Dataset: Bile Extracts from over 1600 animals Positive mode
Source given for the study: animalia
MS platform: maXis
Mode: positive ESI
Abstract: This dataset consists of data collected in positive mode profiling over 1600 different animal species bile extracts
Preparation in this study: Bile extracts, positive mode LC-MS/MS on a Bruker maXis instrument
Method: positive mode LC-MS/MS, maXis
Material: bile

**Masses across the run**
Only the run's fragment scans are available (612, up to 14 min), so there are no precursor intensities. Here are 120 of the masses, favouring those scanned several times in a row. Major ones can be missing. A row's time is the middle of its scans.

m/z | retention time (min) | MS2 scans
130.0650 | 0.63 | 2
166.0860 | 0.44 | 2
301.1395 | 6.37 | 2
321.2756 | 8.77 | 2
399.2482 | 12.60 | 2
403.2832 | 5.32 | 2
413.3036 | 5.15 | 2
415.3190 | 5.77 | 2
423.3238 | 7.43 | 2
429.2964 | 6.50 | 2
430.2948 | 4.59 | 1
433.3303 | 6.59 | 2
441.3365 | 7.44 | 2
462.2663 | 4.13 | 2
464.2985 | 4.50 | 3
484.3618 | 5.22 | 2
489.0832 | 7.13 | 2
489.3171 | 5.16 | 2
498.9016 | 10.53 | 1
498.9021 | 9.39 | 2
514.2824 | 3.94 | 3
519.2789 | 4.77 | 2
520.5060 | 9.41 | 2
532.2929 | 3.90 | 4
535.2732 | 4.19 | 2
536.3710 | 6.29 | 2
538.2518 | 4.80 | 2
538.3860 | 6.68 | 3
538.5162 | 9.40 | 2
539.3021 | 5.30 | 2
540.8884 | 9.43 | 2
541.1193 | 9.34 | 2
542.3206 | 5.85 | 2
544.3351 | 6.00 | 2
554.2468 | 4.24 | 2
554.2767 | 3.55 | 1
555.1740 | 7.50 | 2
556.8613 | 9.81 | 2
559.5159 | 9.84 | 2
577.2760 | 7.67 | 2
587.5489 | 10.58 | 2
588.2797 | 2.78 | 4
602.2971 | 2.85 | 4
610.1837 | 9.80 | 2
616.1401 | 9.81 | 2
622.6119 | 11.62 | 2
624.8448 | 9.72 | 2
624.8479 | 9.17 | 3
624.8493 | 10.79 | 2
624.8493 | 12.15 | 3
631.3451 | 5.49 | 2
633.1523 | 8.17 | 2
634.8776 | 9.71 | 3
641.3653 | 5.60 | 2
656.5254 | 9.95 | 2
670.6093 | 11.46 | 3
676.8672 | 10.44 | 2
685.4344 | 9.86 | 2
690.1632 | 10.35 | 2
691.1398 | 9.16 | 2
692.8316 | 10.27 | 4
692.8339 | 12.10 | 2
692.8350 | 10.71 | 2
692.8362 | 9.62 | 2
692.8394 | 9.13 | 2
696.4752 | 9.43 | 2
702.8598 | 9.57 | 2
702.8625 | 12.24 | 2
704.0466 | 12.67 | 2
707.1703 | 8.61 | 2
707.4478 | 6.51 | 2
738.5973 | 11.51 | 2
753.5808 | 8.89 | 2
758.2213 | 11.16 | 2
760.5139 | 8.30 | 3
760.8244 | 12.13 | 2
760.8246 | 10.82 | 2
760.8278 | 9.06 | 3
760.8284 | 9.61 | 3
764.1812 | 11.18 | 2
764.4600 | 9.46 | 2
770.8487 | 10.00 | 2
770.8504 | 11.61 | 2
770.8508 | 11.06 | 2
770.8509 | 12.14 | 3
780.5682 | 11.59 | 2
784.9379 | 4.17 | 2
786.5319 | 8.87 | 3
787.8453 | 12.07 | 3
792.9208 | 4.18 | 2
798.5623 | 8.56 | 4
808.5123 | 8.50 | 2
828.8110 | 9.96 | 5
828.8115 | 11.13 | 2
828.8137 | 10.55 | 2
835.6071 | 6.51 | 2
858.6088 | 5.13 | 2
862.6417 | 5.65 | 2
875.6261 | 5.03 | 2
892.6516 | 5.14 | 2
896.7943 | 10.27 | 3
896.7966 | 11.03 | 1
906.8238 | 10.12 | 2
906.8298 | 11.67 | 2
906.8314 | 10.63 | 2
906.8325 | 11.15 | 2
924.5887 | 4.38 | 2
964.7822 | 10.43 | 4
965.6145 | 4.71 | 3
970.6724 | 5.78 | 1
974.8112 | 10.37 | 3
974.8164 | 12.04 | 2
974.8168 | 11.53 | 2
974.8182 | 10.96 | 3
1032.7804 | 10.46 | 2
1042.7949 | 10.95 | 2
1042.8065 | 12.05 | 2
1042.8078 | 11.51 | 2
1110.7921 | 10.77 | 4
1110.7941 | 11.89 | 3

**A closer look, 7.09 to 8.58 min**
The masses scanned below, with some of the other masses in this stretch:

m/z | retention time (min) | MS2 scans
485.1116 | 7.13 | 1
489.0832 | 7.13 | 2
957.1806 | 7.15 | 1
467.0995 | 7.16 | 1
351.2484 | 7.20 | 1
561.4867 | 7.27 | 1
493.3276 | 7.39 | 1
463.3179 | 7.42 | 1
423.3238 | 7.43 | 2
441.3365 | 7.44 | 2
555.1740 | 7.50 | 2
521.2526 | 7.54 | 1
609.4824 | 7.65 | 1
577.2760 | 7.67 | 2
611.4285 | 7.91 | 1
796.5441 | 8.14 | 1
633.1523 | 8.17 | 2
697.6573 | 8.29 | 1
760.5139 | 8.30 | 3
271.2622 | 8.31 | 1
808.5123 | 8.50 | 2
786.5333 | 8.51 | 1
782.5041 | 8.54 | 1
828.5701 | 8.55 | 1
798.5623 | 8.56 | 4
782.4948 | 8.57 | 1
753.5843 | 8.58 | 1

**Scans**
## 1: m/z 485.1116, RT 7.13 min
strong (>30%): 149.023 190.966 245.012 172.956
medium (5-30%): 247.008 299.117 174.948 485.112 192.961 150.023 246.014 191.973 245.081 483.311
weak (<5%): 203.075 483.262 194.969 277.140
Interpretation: Tentative composition C23H21F3N2NaO3S+. This ion alone may not settle the call.

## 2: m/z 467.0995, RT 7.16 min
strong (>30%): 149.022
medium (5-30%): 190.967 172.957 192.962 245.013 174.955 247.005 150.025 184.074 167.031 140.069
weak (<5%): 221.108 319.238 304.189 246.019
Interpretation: C23H25Cl2O6+; most likely C23H24Cl2O6 as [M+H]+. No structure assigned. This ion alone may not settle the call.
Peak assignments: 149.022 = C8H5O3+; 172.957 = C7H3Cl2O+; 174.955 = C3H5Cl2O4+; 190.967 = C7H5Cl2O2+; 221.108 = C14H18Cl+

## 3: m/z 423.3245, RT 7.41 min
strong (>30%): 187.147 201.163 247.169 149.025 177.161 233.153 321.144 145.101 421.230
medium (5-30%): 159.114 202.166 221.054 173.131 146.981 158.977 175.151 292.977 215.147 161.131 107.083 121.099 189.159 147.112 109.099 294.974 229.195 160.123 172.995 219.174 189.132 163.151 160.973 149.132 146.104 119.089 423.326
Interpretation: The ion is C29H43O2+. A better scan would help confirm this. Much of the strong signal is not assigned to this ion.

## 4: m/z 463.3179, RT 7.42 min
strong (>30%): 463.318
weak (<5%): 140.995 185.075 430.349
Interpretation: The ion is C29H44NaO3+. This ion alone may not settle the call.

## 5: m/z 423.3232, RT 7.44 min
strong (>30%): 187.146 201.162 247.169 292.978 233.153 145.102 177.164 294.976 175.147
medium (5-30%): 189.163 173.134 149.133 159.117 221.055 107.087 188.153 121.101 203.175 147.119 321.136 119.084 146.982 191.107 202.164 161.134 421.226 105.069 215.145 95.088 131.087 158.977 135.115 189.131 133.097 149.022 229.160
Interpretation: The ion is C29H43O2+. A better scan would help confirm this.

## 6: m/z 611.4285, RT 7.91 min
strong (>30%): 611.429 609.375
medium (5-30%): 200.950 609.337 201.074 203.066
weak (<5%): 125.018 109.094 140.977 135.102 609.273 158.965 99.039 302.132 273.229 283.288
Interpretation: Tentative composition C36H60NaO6+. A better scan would help confirm this.

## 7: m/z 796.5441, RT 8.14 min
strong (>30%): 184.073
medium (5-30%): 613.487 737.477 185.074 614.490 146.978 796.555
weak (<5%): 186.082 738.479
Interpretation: Tentative composition C42H80NNaO9P+.
Peak assignments: 737.477 = C39H71NaO9P+ (C3H9N lost); 796.555 = C42H80NNaO9P+ precursor

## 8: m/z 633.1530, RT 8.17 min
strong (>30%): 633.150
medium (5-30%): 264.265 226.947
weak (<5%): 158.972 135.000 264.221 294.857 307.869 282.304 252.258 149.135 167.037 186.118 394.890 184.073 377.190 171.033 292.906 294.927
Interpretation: Likely siloxane background ion. A better scan would help confirm this.

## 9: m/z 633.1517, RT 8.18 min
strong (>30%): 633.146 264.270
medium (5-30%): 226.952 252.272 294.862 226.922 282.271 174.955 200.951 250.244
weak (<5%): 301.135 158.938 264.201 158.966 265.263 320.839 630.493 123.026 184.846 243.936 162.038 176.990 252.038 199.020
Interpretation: Likely siloxane background ion. A better scan would help confirm this.

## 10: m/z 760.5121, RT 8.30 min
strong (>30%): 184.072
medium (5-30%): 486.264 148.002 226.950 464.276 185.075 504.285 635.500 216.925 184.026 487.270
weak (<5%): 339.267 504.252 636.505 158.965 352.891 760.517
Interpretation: Probably PS 34:2, C40H74NO10P, as [M+H]+.
Peak assignments: 184.072 = C5H15NO4P+; 464.276 = C22H43NO7P+; 486.264 = C24H41NO7P+; 635.500 = C35H72O7P+ (C5H3NO3 lost); 760.517 = C40H75NO10P+ precursor

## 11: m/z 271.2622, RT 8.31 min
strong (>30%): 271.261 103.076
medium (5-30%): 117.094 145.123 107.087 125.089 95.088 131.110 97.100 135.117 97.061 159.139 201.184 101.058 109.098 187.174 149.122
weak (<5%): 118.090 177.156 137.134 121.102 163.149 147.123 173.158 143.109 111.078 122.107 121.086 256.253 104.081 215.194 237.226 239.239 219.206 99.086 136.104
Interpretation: [M+H]+ of C17H34O2; probably Methyl hexadecanoate, CCCCCCCCCCCCCCCC(=O)OC or a near isomer. Class: Fatty Acyls.
Peak assignments: 97.100 = C7H13+ (C10H22O2 lost); 101.058 = C5H9O2+ (C12H26 lost); 103.076 = C5H11O2+ (C12H24 lost); 107.087 = C8H11+; 121.102 = C9H13+; 135.117 = C10H15+; 137.134 = C10H17+; 145.123 = C8H17O2+ (C9H18 lost); 159.139 = C9H19O2+ (C8H16 lost); 201.184 = C12H25O2+ (C5H10 lost); 271.261 = C17H35O2+ precursor
Structure candidates for C17H34O2 [M+H]+, most likely first: Methyl hexadecanoate, CCCCCCCCCCCCCCCC(=O)OC: 28%; something else: 72%

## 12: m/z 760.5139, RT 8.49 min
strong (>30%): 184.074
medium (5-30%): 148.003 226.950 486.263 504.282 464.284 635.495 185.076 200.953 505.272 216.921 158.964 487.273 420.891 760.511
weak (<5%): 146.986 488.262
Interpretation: A weak lead: PS 34:2, C40H74NO10P, [M+H]+.
Peak assignments: 184.074 = C5H15NO4P+; 486.263 = C24H41NO7P+; 760.511 = C40H75NO10P+ precursor

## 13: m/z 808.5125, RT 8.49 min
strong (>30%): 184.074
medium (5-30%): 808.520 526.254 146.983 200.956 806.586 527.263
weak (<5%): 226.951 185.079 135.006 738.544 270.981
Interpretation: A weak lead: PC 36:7;O2, C44H74NO10P, [M+H]+. A better scan would help confirm this.
Peak assignments: 146.983 = C4H4O4P+; 184.074 = C5H15NO4P+; 526.254 = C26H41NO8P+; 808.520 = C44H75NO10P+ precursor

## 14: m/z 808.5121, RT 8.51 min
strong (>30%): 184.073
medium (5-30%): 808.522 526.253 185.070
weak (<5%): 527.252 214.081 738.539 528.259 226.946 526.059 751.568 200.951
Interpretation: A weak lead: PC 36:7;O2, C44H74NO10P, [M+H]+. A better scan would help confirm this.
Peak assignments: 184.073 = C5H15NO4P+; 526.253 = C26H41NO8P+; 808.522 = C44H75NO10P+ precursor

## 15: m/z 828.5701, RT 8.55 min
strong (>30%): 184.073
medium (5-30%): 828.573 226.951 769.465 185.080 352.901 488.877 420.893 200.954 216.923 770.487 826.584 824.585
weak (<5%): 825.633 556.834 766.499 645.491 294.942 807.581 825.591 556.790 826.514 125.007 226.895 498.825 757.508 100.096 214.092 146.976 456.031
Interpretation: Tentative composition C45H83NO10P+.
Peak assignments: 184.073 = C5H15NO4P+; 766.499 = C42H73NO9P+; 828.573 = C45H83NO10P+ precursor

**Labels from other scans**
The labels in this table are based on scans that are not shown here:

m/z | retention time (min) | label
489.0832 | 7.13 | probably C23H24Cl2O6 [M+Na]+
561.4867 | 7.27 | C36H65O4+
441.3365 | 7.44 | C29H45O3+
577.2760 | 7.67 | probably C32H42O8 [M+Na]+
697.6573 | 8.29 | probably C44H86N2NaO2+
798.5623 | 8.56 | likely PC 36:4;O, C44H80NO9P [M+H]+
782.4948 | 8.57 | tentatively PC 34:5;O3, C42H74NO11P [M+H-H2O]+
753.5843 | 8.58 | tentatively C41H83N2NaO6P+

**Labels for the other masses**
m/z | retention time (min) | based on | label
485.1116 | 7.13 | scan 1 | tentatively C23H21F3N2NaO3S+
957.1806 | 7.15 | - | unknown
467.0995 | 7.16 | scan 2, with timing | probably [M+H]+ of the molecule that gives 489.0832 (C23H24Cl2O6)
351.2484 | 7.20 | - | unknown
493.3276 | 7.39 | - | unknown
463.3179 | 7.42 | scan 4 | probably C29H44NaO3+
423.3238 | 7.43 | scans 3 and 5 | probably C29H43O2+ (the spectrum may be mixed)
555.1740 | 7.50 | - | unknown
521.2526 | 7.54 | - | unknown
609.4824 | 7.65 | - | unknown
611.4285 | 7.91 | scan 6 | tentatively C36H60NaO6+
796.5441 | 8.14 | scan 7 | tentatively C42H80NNaO9P+
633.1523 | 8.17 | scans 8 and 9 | probably a siloxane background ion
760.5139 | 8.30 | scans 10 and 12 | likely PS 34:2, C40H74NO10P [M+H]+
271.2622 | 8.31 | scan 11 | likely Methyl hexadecanoate or an isomer, C17H34O2 [M+H]+
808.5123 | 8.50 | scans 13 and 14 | tentatively PC 36:7;O2, C44H74NO10P [M+H]+
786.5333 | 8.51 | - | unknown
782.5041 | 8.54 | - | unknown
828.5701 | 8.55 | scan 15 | tentatively C45H83NO10P+

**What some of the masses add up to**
- At 7.13 min, 2 masses probably come from one molecule, C23H24Cl2O6: 489.0832 [M+Na]+ and 467.0995 [M+H]+.